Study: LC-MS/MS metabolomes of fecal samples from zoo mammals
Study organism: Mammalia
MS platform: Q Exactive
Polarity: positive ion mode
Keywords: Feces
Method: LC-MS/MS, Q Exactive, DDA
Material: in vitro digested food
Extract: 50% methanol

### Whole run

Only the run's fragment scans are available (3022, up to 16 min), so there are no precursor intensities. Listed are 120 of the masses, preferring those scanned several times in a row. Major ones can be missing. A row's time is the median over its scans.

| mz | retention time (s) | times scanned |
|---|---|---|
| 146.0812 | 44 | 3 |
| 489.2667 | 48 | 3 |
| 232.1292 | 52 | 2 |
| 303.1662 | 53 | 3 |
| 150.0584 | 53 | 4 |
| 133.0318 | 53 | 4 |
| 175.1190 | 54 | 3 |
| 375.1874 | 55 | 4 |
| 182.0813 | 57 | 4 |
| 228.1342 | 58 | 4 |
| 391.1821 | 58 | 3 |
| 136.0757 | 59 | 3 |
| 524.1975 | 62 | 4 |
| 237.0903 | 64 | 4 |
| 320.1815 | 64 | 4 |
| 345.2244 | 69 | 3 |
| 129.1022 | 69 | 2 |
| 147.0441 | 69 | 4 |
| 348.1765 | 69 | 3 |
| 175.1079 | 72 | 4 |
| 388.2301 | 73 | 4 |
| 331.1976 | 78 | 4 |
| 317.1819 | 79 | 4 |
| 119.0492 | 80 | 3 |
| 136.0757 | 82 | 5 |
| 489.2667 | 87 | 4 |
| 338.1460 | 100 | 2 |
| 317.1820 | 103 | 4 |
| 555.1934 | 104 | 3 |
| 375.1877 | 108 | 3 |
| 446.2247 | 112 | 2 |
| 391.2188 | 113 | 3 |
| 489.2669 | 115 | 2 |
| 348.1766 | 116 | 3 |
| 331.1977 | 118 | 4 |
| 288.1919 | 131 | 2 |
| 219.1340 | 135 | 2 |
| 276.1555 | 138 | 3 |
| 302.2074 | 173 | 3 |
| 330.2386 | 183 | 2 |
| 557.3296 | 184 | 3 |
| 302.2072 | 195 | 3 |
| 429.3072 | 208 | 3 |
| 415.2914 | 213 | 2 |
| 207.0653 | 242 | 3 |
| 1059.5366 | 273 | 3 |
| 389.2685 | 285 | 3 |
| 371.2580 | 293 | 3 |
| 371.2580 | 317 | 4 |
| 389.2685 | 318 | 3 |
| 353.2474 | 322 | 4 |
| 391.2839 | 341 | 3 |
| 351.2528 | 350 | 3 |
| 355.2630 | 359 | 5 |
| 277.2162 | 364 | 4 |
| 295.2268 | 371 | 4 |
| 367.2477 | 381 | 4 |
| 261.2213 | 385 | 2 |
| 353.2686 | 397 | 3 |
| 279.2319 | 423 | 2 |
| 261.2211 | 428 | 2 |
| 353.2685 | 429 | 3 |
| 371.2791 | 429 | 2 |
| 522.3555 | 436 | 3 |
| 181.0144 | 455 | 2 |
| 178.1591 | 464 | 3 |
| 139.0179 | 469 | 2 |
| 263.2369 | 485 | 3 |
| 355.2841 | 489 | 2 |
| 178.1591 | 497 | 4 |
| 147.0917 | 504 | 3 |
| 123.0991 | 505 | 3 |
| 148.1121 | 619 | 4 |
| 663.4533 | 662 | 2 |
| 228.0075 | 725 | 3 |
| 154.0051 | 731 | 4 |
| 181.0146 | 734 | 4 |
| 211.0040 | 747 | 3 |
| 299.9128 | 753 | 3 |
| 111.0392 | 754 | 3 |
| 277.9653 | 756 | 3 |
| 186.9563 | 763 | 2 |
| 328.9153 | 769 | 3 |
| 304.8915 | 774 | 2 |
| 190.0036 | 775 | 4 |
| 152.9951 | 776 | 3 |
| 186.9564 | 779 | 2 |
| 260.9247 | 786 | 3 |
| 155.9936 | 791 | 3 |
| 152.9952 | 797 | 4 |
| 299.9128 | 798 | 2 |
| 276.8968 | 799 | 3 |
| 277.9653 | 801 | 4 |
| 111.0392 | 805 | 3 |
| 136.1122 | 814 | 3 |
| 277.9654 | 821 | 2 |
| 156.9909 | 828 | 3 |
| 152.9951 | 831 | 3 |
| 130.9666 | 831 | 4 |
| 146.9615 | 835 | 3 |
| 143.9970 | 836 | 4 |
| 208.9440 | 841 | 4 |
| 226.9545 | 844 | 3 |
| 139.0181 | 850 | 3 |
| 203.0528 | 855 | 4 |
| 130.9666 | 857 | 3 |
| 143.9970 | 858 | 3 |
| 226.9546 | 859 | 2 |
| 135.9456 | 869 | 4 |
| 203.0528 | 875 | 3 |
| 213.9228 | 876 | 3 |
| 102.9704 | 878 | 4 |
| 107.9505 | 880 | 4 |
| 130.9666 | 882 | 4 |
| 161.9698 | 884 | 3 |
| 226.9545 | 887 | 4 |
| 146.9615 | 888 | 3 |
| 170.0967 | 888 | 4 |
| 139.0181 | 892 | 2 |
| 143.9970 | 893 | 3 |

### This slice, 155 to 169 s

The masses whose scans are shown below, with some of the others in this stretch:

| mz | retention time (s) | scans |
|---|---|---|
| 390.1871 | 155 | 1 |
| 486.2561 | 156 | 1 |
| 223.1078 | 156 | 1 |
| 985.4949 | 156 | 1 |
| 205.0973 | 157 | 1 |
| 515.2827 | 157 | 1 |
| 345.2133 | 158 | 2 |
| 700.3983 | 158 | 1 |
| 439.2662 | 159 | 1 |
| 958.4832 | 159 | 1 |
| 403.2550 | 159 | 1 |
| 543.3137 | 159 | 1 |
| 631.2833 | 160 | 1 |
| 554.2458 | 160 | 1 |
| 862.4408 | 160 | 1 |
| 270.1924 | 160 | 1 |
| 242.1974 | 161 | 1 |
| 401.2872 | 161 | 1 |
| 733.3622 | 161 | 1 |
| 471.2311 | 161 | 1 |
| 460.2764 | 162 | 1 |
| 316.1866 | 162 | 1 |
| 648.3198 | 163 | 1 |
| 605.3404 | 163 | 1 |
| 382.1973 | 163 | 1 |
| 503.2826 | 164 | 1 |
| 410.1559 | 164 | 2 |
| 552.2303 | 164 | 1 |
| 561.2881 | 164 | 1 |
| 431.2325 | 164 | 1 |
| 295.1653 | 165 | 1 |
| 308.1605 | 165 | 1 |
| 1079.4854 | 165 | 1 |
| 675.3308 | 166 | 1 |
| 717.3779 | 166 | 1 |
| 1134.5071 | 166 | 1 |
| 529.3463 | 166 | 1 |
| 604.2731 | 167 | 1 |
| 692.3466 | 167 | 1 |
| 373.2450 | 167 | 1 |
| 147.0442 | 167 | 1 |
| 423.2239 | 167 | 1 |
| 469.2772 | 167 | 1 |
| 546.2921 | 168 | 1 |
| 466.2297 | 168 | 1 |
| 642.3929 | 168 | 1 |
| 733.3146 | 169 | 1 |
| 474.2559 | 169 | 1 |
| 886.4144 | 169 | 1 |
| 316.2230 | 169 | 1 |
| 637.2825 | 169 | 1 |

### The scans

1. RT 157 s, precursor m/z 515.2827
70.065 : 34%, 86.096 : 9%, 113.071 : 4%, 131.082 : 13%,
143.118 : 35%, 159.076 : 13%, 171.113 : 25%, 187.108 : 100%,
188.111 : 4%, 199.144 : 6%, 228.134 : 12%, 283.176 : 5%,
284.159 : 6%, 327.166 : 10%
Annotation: C22H39N6O8+; most likely C22H38N6O8 as [M+H]+. No structure assigned. Confidence 0.96.
Fragment ions: 70.065 = C4H8N+; 86.096 = C5H12N+; 131.082 = C5H11N2O2+; 143.118 = C7H15N2O+; 159.076 = C6H11N2O3+; 171.113 = C8H15N2O2+; 187.108 = C8H15N2O3+; 199.144 = C10H19N2O2+; 228.134 = C10H18N3O3+; 327.166 = C14H23N4O5+ (loss of C8H16N2O3)

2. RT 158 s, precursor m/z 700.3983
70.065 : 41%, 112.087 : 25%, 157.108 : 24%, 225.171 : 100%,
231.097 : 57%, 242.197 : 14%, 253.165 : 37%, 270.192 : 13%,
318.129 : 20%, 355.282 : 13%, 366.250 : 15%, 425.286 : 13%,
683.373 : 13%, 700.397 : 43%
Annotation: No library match. No confident formula. Neutral losses: NH3 to 683.373. By mass alone: 157.108 C6H13N4O+, 112.087 C5H10N3+, 70.065 C4H8N+. Commonly read as 70.065 (proline immonium), though other structures fit.

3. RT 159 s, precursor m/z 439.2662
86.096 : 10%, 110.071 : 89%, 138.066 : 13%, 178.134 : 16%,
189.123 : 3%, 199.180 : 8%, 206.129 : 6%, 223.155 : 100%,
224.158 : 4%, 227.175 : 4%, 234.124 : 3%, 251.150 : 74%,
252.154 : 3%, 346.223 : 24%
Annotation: C20H35N6O5+; most likely C20H34N6O5 as [M+H]+. No structure assigned. Confidence 1.00.
Fragment ions: 86.096 = C5H12N+; 110.071 = C5H8N3+; 138.066 = C6H8N3O+; 178.134 = C10H16N3+; 199.180 = C11H23N2O+; 206.129 = C11H16N3O+; 223.155 = C11H19N4O+; 227.175 = C12H23N2O2+; 251.150 = C12H19N4O2+ (loss of C8H16N2O3); 346.223 = C18H28N5O2+ (loss of C2H7NO3)

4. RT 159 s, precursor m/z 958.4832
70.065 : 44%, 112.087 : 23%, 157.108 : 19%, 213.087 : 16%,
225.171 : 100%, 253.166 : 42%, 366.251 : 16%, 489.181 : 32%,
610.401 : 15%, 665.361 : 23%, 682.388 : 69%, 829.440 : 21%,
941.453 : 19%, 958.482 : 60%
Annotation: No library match. No confident formula. Neutral losses: C5H7NO3 to 829.440. By mass alone: 157.108 C6H13N4O+, 112.087 C5H10N3+, 70.065 C4H8N+. Commonly read as 70.065 (proline immonium), though other structures fit.

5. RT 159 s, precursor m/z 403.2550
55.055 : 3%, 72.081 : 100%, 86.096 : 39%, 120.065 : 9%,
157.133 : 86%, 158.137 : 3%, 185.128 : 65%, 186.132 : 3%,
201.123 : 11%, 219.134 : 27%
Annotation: C18H35N4O6+; most likely C18H34N4O6 as [M+H]+. No structure assigned. Confidence 0.98.
Fragment ions: 72.081 = C4H10N+; 86.096 = C5H12N+; 120.065 = C4H10NO3+; 157.133 = C8H17N2O+; 185.128 = C9H17N2O2+; 201.123 = C9H17N2O3+; 219.134 = C9H19N2O4+ (loss of C9H16N2O2)

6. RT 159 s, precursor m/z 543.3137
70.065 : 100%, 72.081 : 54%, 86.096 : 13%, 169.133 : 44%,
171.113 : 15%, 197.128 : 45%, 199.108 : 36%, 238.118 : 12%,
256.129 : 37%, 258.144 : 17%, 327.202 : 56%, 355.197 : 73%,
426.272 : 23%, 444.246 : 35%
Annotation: C24H43N6O8+; most likely C24H42N6O8 as [M+H]+. No structure assigned. Confidence 0.98.
Fragment ions: 70.065 = C4H8N+; 72.081 = C4H10N+; 86.096 = C5H12N+; 169.133 = C9H17N2O+; 171.113 = C8H15N2O2+; 197.128 = C10H17N2O2+; 199.108 = C9H15N2O3+; 238.118 = C11H16N3O3+; 256.129 = C11H18N3O4+; 258.144 = C11H20N3O4+; 355.197 = C16H27N4O5+ (loss of C8H16N2O3); 444.246 = C19H34N5O7+ (loss of C5H9NO)
Structure candidates for C24H42N6O8 [M+H]+, most likely first: CC(NC(=O)C(NC(=O)CNC(=O)C(NC(=O)C1CCCN1C(=O)C(N)C(C)C)C(C)O)C(C)C)C(=O)O (in silico) (0.19); none of these (0.81)

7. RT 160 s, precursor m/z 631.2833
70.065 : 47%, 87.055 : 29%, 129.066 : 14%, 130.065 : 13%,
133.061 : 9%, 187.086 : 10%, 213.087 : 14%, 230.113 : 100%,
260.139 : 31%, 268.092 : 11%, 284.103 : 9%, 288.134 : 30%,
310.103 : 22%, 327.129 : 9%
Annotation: Ion formula probably C28H39N8O9+. Confidence 0.58.
Fragment ions: 70.065 = C4H8N+; 87.055 = C3H7N2O+; 129.066 = C5H9N2O2+; 130.065 = C9H8N+; 133.061 = C4H9N2O3+; 187.086 = C11H11N2O+; 213.087 = C9H13N2O4+; 230.113 = C9H16N3O4+; 260.139 = C14H18N3O2+; 268.092 = C11H14N3O5+; 284.103 = C15H14N3O3+; 288.134 = C15H18N3O3+; 310.103 = C13H16N3O6+; 327.129 = C13H19N4O6+
Structure candidates for C28H38N8O9 [M+H]+, most likely first: CC(O)C(NC(=O)C(Cc1c[nH]c2ccccc12)NC(=O)C(N)CC(N)=O)C(=O)NC(CC(N)=O)C(=O)N1CCCC1C(=O)O (in silico) (0.11); none of these (0.89)

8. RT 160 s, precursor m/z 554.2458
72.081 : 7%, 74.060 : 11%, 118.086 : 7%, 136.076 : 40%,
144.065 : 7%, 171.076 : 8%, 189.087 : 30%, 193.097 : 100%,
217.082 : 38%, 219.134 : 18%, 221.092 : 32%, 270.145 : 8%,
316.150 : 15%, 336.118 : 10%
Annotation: C24H36N5O10+; most likely C24H35N5O10 as [M+H]+. No structure assigned. Confidence 0.99.
Fragment ions: 72.081 = C4H10N+; 74.060 = C3H8NO+; 118.086 = C5H12NO2+; 136.076 = C8H10NO+; 144.065 = C6H10NO3+; 171.076 = C7H11N2O3+; 189.087 = C7H13N2O4+; 193.097 = C10H13N2O2+; 217.082 = C8H13N2O5+; 219.134 = C9H19N2O4+; 221.092 = C11H13N2O3+; 270.145 = C12H20N3O4+; 316.150 = C13H22N3O6+; 336.118 = C15H18N3O6+
Structure candidates for C24H35N5O10 [M+H]+, most likely first: CC(C)C(NC(=O)C(NC(=O)C(CC(=O)O)NC(=O)C(Cc1ccc(O)cc1)NC(=O)CN)C(C)O)C(=O)O (in silico) (0.19); none of these (0.81)

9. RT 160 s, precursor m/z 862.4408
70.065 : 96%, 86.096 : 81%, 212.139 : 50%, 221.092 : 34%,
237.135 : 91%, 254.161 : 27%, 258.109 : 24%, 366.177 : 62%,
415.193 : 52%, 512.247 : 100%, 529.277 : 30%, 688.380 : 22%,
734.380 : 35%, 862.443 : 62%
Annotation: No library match. No confident formula. By mass alone: 86.096 C5H12N+, 70.065 C4H8N+. Commonly read as 86.096 (leucine or isoleucine immonium), 70.065 (proline immonium), though other structures fit.

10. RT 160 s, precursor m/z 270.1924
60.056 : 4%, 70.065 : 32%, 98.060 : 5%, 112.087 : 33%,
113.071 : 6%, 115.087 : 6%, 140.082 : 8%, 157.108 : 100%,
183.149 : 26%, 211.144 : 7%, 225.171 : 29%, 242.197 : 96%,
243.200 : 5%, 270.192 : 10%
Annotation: Ion formula probably C12H24N5O2+. Confidence 0.83.
Fragment ions: 70.065 = C4H8N+; 98.060 = C5H8NO+ (loss of C7H16N4O); 112.087 = C5H10N3+ (loss of C7H14N2O2); 113.071 = C5H9N2O+ (loss of C7H15N3O); 115.087 = C5H11N2O+ (loss of C7H13N3O); 140.082 = C6H10N3O+ (loss of C6H14N2O); 157.108 = C6H13N4O+ (loss of C6H11NO); 183.149 = C10H19N2O+ (loss of C2H5N3O); 211.144 = C11H19N2O2+ (loss of CH5N3); 225.171 = C11H21N4O+ (loss of CH3NO); 242.197 = C11H24N5O+ (loss of CO); 270.192 = precursor

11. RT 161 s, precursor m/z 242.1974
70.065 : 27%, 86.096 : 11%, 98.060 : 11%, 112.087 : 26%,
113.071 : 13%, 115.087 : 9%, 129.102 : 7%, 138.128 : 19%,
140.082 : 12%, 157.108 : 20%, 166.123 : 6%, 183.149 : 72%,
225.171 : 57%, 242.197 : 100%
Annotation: The ion is C11H24N5O+. Confidence 0.95.
Fragment ions: 70.065 = C4H8N+ (loss of C7H16N4O); 86.096 = C5H12N+ (loss of C6H12N4O); 98.060 = C5H8NO+ (loss of C6H16N4); 112.087 = C5H10N3+ (loss of C6H14N2O); 113.071 = C5H9N2O+ (loss of C6H15N3); 115.087 = C5H11N2O+ (loss of C6H13N3); 129.102 = C6H13N2O+ (loss of C5H11N3); 138.128 = C9H16N+ (loss of C2H8N4O); 140.082 = C6H10N3O+ (loss of C5H14N2); 157.108 = C6H13N4O+ (loss of C5H11N); 183.149 = C10H19N2O+ (loss of CH5N3); 225.171 = C11H21N4O+ (loss of NH3); 242.197 = precursor

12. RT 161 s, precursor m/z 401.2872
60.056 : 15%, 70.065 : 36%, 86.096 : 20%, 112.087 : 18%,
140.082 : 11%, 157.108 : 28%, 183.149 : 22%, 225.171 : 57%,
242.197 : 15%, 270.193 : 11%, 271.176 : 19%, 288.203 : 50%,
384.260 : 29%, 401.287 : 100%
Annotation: [M+H]+ of C18H36N6O4; a weak lead is Arg-Ile-Ile, CCC(C)C(NC(=O)C(NC(=O)C(N)CCCN=C(N)N)C(C)CC)C(=O)O or something close to it. Confidence 0.51.
Fragment ions: 70.065 = C4H8N+; 86.096 = C5H12N+; 112.087 = C5H10N3+; 140.082 = C6H10N3O+; 157.108 = C6H13N4O+; 183.149 = C10H19N2O+; 225.171 = C11H21N4O+ (loss of C7H16N2O3); 242.197 = C11H24N5O+ (loss of C7H13NO3); 270.193 = C12H24N5O2+ (loss of C6H13NO2); 271.176 = C12H23N4O3+ (loss of C6H14N2O); 288.203 = C12H26N5O3+ (loss of C6H11NO); 384.260 = C18H34N5O4+ (loss of NH3); 401.287 = precursor

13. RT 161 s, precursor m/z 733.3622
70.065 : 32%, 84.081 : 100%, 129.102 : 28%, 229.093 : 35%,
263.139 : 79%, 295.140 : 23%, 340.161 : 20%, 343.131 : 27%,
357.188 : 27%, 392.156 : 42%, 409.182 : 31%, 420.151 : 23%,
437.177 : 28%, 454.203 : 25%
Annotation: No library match. No confident formula. By mass alone: 129.102 C6H13N2O+, 84.081 C5H10N+, 70.065 C4H8N+. Commonly read as 84.081 (lysine or pipecolate immonium), 70.065 (proline immonium), though other structures fit.

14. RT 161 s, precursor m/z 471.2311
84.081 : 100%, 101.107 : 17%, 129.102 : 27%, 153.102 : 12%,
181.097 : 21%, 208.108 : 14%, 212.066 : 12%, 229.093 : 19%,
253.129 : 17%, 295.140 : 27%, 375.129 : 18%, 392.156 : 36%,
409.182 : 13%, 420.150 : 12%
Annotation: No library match. No confident formula. By mass alone: 153.102 C8H13N2O+, 129.102 C6H13N2O+, 101.107 C5H13N2+, 84.081 C5H10N+. Commonly read as 84.081 (lysine or pipecolate immonium), though other structures fit.

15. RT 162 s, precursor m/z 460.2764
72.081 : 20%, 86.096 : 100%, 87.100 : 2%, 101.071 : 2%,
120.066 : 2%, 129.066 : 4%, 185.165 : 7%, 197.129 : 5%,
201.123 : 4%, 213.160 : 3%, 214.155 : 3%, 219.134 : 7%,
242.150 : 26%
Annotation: The ion is C20H38N5O7+. Confidence 0.97.
Fragment ions: 72.081 = C4H10N+; 86.096 = C5H12N+; 185.165 = C10H21N2O+; 197.129 = C10H17N2O2+; 201.123 = C9H17N2O3+; 219.134 = C9H19N2O4+; 242.150 = C11H20N3O3+

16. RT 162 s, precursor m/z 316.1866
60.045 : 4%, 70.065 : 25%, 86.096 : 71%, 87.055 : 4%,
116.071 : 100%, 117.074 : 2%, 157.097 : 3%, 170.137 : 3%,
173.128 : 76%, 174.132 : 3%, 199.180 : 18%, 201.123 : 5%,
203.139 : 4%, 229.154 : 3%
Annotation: C14H26N3O5+; most likely C14H25N3O5 as [M+H]+. No structure assigned. Confidence 1.00.
Fragment ions: 70.065 = C4H8N+; 86.096 = C5H12N+; 116.071 = C5H10NO2+; 173.128 = C8H17N2O2+ (loss of C6H9NO3); 199.180 = C11H23N2O+ (loss of C3H3NO4); 201.123 = C9H17N2O3+ (loss of C5H9NO2)
Structure candidates for C14H25N3O5 [M+H]+, most likely first: Ser-Ile-Pro, CCC(C)C(NC(=O)C(N)CO)C(=O)N1CCCC1C(=O)O (0.17); Ser-Leu-Pro, CC(C)CC(NC(=O)C(N)CO)C(=O)N1CCCC1C(=O)O (0.05); Ile-Ser-Pro, CCC(C)C(N)C(=O)NC(CO)C(=O)N1CCCC1C(=O)O (0.05); none of these (0.73)

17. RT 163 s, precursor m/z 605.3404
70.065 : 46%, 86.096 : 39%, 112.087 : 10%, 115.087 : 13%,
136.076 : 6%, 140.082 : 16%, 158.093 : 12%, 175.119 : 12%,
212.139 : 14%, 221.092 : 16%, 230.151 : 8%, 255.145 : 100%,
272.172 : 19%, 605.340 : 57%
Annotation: Ion formula probably C28H45N8O7+. Confidence 0.55.
Fragment ions: 70.065 = C4H8N+; 86.096 = C5H12N+; 112.087 = C5H10N3+; 115.087 = C5H11N2O+; 136.076 = C8H10NO+; 140.082 = C6H10N3O+; 158.093 = C6H12N3O2+; 175.119 = C6H15N4O2+; 212.139 = C10H18N3O2+; 221.092 = C11H13N2O3+; 230.151 = C10H20N3O3+; 255.145 = C11H19N4O3+; 272.172 = C11H22N5O3+; 605.340 = precursor

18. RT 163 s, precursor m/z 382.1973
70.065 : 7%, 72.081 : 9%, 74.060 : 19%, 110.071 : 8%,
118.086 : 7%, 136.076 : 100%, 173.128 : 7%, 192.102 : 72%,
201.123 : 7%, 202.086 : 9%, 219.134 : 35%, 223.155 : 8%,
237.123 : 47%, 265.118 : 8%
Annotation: [M+H]+ of C18H27N3O6; a weak lead is Tyr-Thr-Val, CC(C)C(NC(=O)C(NC(=O)C(N)Cc1ccc(O)cc1)C(C)O)C(=O)O or something close to it. Confidence 0.56. Class: Carboxylic acids and derivatives.
Fragment ions: 70.065 = C4H8N+; 72.081 = C4H10N+; 74.060 = C3H8NO+; 110.071 = C5H8N3+; 118.086 = C5H12NO2+; 136.076 = C8H10NO+; 173.128 = C8H17N2O2+; 192.102 = C11H14NO2+ (loss of C7H14N2O4); 201.123 = C9H17N2O3+ (loss of C9H11NO3); 202.086 = C12H12NO2+ (loss of C6H16N2O4); 219.134 = C9H19N2O4+ (loss of C9H9NO2); 237.123 = C12H17N2O3+ (loss of C6H11NO3); 265.118 = C13H17N2O4+ (loss of C5H11NO2)

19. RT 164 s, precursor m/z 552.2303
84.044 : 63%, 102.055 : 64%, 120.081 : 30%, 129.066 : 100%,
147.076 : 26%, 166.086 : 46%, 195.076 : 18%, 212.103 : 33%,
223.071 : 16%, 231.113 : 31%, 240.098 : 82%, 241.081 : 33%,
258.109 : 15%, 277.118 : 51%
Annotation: C24H34N5O10+; most likely C24H33N5O10 as [M+H]+. No structure assigned. Confidence 0.98.
Fragment ions: 84.044 = C4H6NO+; 102.055 = C4H8NO2+; 120.081 = C8H10N+; 129.066 = C5H9N2O2+; 147.076 = C5H11N2O3+; 166.086 = C9H12NO2+; 195.076 = C9H11N2O3+; 212.103 = C9H14N3O3+; 223.071 = C10H11N2O4+; 231.113 = C13H15N2O2+; 240.098 = C10H14N3O4+; 241.081 = C10H13N2O5+; 258.109 = C10H16N3O5+; 277.118 = C14H17N2O4+
Structure candidates for C24H33N5O10 [M+H]+, most likely first: NC(=O)CCC(NC(=O)C(N)CCC(=O)O)C(=O)NC(CCC(=O)O)C(=O)NC(Cc1ccccc1)C(=O)O (in silico) (0.07); NC(=O)CCC(N)C(=O)NC(CCC(=O)O)C(=O)NC(CCC(=O)O)C(=O)NC(Cc1ccccc1)C(=O)O (in silico) (0.04); none of these (0.89)

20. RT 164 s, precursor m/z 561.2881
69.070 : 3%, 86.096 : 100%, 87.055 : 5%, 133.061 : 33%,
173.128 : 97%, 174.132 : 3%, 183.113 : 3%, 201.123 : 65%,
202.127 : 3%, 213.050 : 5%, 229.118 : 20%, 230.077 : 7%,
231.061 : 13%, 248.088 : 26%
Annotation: Ion formula probably C23H41N6O10+. Confidence 0.58.
Fragment ions: 86.096 = C5H12N+; 87.055 = C3H7N2O+; 133.061 = C4H9N2O3+; 173.128 = C8H17N2O2+; 201.123 = C9H17N2O3+; 213.050 = C8H9N2O5+; 229.118 = C10H17N2O4+; 230.077 = C8H12N3O5+; 231.061 = C8H11N2O6+; 248.088 = C8H14N3O6+
Structure candidates for C23H40N6O10 [M+H]+, most likely first: CCC(C)C(NC(=O)C(CO)NC(=O)C(N)CC(C)C)C(=O)NC(CC(=O)O)C(=O)NC(CC(N)=O)C(=O)O (in silico) (0.09); CCC(C)C(N)C(=O)NC(CO)C(=O)NC(CC(=O)O)C(=O)NC(CC(N)=O)C(=O)NC(CC(C)C)C(=O)O (0.05); none of these (0.86)

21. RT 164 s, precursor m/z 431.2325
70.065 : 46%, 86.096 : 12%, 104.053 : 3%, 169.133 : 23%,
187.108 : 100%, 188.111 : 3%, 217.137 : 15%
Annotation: C19H35N4O5S+; most likely C19H34N4O5S as [M+H]+. No structure assigned. Confidence 0.99.
Fragment ions: 70.065 = C4H8N+; 86.096 = C5H12N+; 169.133 = C9H17N2O+; 187.108 = C8H15N2O3+; 217.137 = C10H21N2OS+

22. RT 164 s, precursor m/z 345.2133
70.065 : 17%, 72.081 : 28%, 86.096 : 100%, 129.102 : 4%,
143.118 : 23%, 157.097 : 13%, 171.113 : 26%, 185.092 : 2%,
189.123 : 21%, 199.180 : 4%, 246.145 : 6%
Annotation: C15H29N4O5+; most likely C15H28N4O5 as [M+H]+. No structure assigned. Confidence 0.96.
Fragment ions: 70.065 = C4H8N+; 72.081 = C4H10N+; 86.096 = C5H12N+; 129.102 = C6H13N2O+; 143.118 = C7H15N2O+; 157.097 = C7H13N2O2+ (loss of C8H16N2O3); 171.113 = C8H15N2O2+ (loss of C7H14N2O3); 189.123 = C8H17N2O3+ (loss of C7H12N2O2); 246.145 = C10H20N3O4+ (loss of C5H9NO)

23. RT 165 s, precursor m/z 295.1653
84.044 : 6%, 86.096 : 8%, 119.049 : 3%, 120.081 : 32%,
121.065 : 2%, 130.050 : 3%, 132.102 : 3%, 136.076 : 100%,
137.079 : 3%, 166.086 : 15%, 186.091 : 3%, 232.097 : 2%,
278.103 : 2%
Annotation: H-Tyr-Leu-OH, C15H22N2O4, [M+H]+, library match (level 2). SMILES CC(C)CC(NC(=O)C(N)Cc1ccc(O)cc1)C(=O)O Isomers are not excluded.
Fragment ions: 84.044 = C4H6NO+; 86.096 = C5H12N+; 119.049 = C8H7O+ (loss of C7H16N2O3); 120.081 = C8H10N+ (loss of C7H13NO4); 121.065 = C8H9O+ (loss of C7H14N2O3); 132.102 = C6H14NO2+ (loss of C9H9NO2); 136.076 = C8H10NO+ (loss of C7H13NO3); 166.086 = C9H12NO2+ (loss of C6H11NO2)

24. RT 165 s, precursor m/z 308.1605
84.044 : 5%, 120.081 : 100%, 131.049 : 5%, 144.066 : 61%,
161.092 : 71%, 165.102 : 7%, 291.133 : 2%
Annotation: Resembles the [M+H]+ spectrum of Phe-Gln (NC(=O)CCC(NC(=O)C(N)Cc1ccccc1)C(=O)O, m/z 294.1448); the precursor differs by +CH2. Ion C15H22N3O4+, neutral C15H21N3O4. Probably one more CH2 (methylated form or homolog); the site is not known. The scaffold is a hypothesis.
Fragment ions: 84.044 = C4H6NO+; 120.081 = C8H10N+ (loss of C7H12N2O4); 131.049 = C9H7O+ (loss of C6H15N3O3); 144.066 = C6H10NO3+ (loss of C9H12N2O); 161.092 = C6H13N2O3+ (loss of C9H9NO); 165.102 = C9H13N2O+ (loss of C6H9NO3); 291.133 = C15H19N2O4+ (loss of NH3)

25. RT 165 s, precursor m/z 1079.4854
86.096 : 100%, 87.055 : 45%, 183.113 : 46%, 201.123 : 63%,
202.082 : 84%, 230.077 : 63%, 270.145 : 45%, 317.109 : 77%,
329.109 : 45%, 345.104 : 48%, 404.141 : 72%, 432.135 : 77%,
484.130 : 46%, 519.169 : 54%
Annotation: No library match. No confident formula. By mass alone: 87.055 C3H7N2O+, 86.096 C5H12N+. Commonly read as 86.096 (leucine or isoleucine immonium), though other structures fit.

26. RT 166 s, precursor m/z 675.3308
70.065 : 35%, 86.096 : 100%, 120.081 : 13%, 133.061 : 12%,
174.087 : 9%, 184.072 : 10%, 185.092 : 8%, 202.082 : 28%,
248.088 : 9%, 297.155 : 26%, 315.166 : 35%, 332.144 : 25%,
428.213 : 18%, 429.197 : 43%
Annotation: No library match. Ranked ion formulas (unconfirmed): C27H47N8O12+, score 0.11. By mass alone: 174.087 C6H12N3O3+, 120.081 C8H10N+, 86.096 C5H12N+, 70.065 C4H8N+. Commonly read as 70.065 (proline immonium), though other structures fit.

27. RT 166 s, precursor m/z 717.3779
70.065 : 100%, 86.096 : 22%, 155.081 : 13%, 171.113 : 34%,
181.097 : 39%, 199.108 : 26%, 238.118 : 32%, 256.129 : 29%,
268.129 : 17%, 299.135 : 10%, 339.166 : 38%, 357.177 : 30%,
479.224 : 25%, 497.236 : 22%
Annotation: Ion formula probably C30H53N8O12+. Confidence 0.52.
Fragment ions: 70.065 = C4H8N+; 86.096 = C5H12N+; 155.081 = C7H11N2O2+; 171.113 = C8H15N2O2+; 181.097 = C9H13N2O2+; 199.108 = C9H15N2O3+; 238.118 = C11H16N3O3+; 256.129 = C11H18N3O4+; 268.129 = C12H18N3O4+; 299.135 = C12H19N4O5+; 339.166 = C15H23N4O5+; 357.177 = C15H25N4O6+

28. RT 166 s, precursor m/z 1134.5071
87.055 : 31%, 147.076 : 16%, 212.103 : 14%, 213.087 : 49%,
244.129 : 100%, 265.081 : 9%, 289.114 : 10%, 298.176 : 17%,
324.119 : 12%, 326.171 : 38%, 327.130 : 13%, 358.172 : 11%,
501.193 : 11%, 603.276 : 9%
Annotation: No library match. No confident formula. By mass alone: 147.076 C5H11N2O3+, 87.055 C3H7N2O+.

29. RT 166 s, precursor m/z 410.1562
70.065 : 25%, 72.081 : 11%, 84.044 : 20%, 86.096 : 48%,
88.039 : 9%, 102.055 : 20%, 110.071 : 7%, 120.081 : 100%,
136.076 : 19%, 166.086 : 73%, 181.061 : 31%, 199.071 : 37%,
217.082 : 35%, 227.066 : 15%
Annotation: [M+H]+ of C18H23N3O8; probably Glu-Asp-Phe, NC(CCC(=O)O)C(=O)NC(CC(=O)O)C(=O)NC(Cc1ccccc1)C(=O)O or a near isomer. Confidence 0.71.
Fragment ions: 70.065 = C4H8N+; 72.081 = C4H10N+; 84.044 = C4H6NO+; 86.096 = C5H12N+; 88.039 = C3H6NO2+; 102.055 = C4H8NO2+; 110.071 = C5H8N3+; 120.081 = C8H10N+; 136.076 = C8H10NO+; 166.086 = C9H12NO2+; 181.061 = C8H9N2O3+; 199.071 = C8H11N2O4+; 217.082 = C8H13N2O5+ (loss of C10H11NO3); 227.066 = C9H11N2O5+ (loss of C9H13NO3)

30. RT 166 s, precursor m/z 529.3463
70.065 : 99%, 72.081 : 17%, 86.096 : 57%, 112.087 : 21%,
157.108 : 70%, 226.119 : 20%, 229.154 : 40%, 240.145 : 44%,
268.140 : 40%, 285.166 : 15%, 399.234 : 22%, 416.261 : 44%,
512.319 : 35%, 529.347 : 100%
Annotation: Ion formula probably C23H45N8O6+. Confidence 0.77.
Fragment ions: 70.065 = C4H8N+; 72.081 = C4H10N+; 86.096 = C5H12N+; 112.087 = C5H10N3+; 157.108 = C6H13N4O+; 226.119 = C10H16N3O3+; 229.154 = C11H21N2O3+; 240.145 = C10H18N5O2+; 268.140 = C11H18N5O3+; 285.166 = C11H21N6O3+; 399.234 = C17H31N6O5+ (loss of C6H14N2O); 416.261 = C17H34N7O5+ (loss of C6H11NO); 512.319 = C23H42N7O6+ (loss of NH3); 529.347 = precursor

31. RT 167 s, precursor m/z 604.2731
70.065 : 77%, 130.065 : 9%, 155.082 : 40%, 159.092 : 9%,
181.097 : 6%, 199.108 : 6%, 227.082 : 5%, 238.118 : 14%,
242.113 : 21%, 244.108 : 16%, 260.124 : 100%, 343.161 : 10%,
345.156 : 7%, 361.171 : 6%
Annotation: Ion formula probably C27H38N7O9+. Another ion of the same compound would help confirm this. Confidence 0.58.
Fragment ions: 70.065 = C4H8N+; 130.065 = C9H8N+; 155.082 = C7H11N2O2+; 159.092 = C10H11N2+; 181.097 = C9H13N2O2+; 199.108 = C9H15N2O3+; 227.082 = C13H11N2O2+; 238.118 = C11H16N3O3+; 242.113 = C10H16N3O4+; 244.108 = C13H14N3O2+; 260.124 = C10H18N3O5+; 343.161 = C14H23N4O6+; 345.156 = C17H21N4O4+; 361.171 = C14H25N4O7+

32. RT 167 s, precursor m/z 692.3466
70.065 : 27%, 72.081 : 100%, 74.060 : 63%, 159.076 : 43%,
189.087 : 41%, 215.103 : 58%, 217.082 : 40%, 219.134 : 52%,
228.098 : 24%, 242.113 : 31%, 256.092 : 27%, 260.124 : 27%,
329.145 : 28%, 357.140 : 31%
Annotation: C28H50N7O13+; most likely C28H49N7O13 as [M+H]+. No structure assigned. Confidence 0.98.
Fragment ions: 70.065 = C4H8N+; 72.081 = C4H10N+; 74.060 = C3H8NO+; 159.076 = C6H11N2O3+; 189.087 = C7H13N2O4+; 215.103 = C9H15N2O4+; 217.082 = C8H13N2O5+; 219.134 = C9H19N2O4+; 228.098 = C9H14N3O4+; 242.113 = C10H16N3O4+; 256.092 = C10H14N3O5+; 260.124 = C10H18N3O5+; 357.140 = C14H21N4O7+

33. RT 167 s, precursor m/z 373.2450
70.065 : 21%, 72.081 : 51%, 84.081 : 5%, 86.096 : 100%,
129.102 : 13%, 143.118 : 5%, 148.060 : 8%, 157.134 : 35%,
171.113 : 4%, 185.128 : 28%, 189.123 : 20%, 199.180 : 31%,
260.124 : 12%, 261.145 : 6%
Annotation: C17H33N4O5+; most likely C17H32N4O5 as [M+H]+. No structure assigned. Confidence 0.93.
Fragment ions: 70.065 = C4H8N+; 72.081 = C4H10N+; 84.081 = C5H10N+; 86.096 = C5H12N+; 129.102 = C6H13N2O+; 143.118 = C7H15N2O+; 148.060 = C5H10NO4+; 157.134 = C8H17N2O+; 171.113 = C8H15N2O2+; 185.128 = C9H17N2O2+ (loss of C8H16N2O3); 189.123 = C8H17N2O3+ (loss of C9H16N2O2); 199.180 = C11H23N2O+ (loss of C6H10N2O4); 260.124 = C10H18N3O5+ (loss of C7H15N); 261.145 = C11H21N2O5+ (loss of C6H12N2)
Structure candidates for C17H32N4O5 [M+H]+, most likely first: CCC(C)C(NC(=O)C(C)NC(=O)C(N)C(C)C)C(=O)NC(C)C(=O)O (0.09); CCC(C)C(NC(=O)C(NC(=O)C(C)N)C(C)C)C(=O)NC(C)C(=O)O (0.06); CCC(C)C(NC(=O)CN)C(=O)NC(CC(C)C)C(=O)NC(C)C(=O)O (0.05); none of these (0.80)

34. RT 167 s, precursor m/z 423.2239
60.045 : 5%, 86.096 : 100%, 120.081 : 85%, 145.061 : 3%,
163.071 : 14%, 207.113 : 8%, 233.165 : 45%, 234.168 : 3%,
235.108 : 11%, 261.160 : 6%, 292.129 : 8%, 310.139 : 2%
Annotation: C20H31N4O6+; most likely C20H30N4O6 as [M+H]+. No structure assigned. Confidence 0.98.
Fragment ions: 60.045 = C2H6NO+; 86.096 = C5H12N+; 120.081 = C8H10N+; 163.071 = C5H11N2O4+; 207.113 = C11H15N2O2+; 233.165 = C14H21N2O+ (loss of C6H10N2O5); 235.108 = C12H15N2O3+ (loss of C8H16N2O3); 261.160 = C15H21N2O2+ (loss of C5H10N2O4); 292.129 = C14H18N3O4+ (loss of C6H13NO2)
Structure candidates for C20H30N4O6 [M+H]+, most likely first: CCC(C)C(NC(=O)C(N)Cc1ccccc1)C(=O)NC(CO)C(=O)NCC(=O)O (in silico) (0.18); none of these (0.82)

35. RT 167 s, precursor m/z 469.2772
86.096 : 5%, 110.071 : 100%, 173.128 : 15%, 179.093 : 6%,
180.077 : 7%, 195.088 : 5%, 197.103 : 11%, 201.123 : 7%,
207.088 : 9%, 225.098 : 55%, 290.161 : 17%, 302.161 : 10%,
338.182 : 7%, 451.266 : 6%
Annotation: C21H37N6O6+; most likely C21H36N6O6 as [M+H]+. No structure assigned. Confidence 0.99.
Fragment ions: 86.096 = C5H12N+; 110.071 = C5H8N3+; 173.128 = C8H17N2O2+; 179.093 = C8H11N4O+; 180.077 = C8H10N3O2+; 195.088 = C8H11N4O2+; 197.103 = C8H13N4O2+; 201.123 = C9H17N2O3+; 207.088 = C9H11N4O2+; 225.098 = C9H13N4O3+; 338.182 = C15H24N5O4+ (loss of C6H13NO2); 451.266 = C21H35N6O5+ (loss of H2O)
Structure candidates for C21H36N6O6 [M+H]+, most likely first: CC(C)CC(NC(=O)C(CC(C)C)NC(=O)C(CO)NC(=O)C(N)Cc1cnc[nH]1)C(=O)O (in silico) (0.08); CCC(C)C(NC(=O)C(CC(C)C)NC(=O)C(CO)NC(=O)C(N)Cc1cnc[nH]1)C(=O)O (in silico) (0.05); none of these (0.87)

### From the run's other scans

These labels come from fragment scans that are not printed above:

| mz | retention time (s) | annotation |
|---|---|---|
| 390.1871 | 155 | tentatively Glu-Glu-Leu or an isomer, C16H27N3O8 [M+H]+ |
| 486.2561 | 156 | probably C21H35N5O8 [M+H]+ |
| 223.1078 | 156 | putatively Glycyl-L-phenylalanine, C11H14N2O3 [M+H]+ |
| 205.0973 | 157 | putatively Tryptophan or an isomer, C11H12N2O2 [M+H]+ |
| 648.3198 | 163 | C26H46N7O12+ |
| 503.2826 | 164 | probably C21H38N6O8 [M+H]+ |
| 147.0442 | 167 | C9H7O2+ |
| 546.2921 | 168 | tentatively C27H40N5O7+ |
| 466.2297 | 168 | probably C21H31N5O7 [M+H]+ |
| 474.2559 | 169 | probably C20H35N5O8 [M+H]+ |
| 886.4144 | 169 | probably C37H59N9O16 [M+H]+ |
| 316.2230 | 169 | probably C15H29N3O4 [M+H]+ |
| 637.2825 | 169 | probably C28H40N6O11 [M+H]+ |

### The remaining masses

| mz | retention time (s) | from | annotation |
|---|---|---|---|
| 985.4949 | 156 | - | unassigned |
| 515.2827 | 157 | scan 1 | probably C22H38N6O8 [M+H]+ |
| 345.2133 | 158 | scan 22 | probably C15H28N4O5 [M+H]+ |
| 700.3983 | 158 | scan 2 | unassigned |
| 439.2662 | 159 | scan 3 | probably C20H34N6O5 [M+H]+ |
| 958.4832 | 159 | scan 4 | unassigned |
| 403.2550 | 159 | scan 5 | probably C18H34N4O6 [M+H]+ |
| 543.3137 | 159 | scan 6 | probably C24H42N6O8 [M+H]+ |
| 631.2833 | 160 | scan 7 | tentatively C28H39N8O9+ |
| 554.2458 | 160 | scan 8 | probably C24H35N5O10 [M+H]+ |
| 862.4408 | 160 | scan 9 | unassigned |
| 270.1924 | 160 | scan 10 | tentatively C12H24N5O2+ |
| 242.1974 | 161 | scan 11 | C11H24N5O+ |
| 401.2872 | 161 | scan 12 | tentatively Arg-Ile-Ile or an isomer, C18H36N6O4 [M+H]+ |
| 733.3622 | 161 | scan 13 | unassigned |
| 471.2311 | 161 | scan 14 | unassigned |
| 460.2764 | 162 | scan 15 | C20H38N5O7+ |
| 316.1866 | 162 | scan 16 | probably C14H25N3O5 [M+H]+ |
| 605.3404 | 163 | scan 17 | tentatively C28H45N8O7+ |
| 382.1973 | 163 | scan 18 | tentatively Tyr-Thr-Val or an isomer, C18H27N3O6 [M+H]+ |
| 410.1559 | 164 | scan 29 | likely Glu-Asp-Phe or an isomer, C18H23N3O8 [M+H]+ |
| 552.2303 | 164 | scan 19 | probably C24H33N5O10 [M+H]+ |
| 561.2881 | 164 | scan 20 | tentatively C23H41N6O10+ |
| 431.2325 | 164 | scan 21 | probably C19H34N4O5S [M+H]+ |
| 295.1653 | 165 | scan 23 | putatively H-Tyr-Leu-OH or an isomer, C15H22N2O4 [M+H]+ |
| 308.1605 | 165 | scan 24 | probably C15H21N3O4 [M+H]+ |
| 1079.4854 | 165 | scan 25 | unassigned |
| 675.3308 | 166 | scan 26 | unassigned |
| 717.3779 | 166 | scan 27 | tentatively C30H53N8O12+ |
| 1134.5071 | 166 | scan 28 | unassigned |
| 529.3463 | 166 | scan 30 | tentatively C23H45N8O6+ |
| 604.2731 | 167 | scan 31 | tentatively C27H38N7O9+ |
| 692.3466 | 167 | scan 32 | probably C28H49N7O13 [M+H]+ |
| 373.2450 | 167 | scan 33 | probably C17H32N4O5 [M+H]+ |
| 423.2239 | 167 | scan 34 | probably C20H30N4O6 [M+H]+ |
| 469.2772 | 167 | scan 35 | probably C21H36N6O6 [M+H]+ |
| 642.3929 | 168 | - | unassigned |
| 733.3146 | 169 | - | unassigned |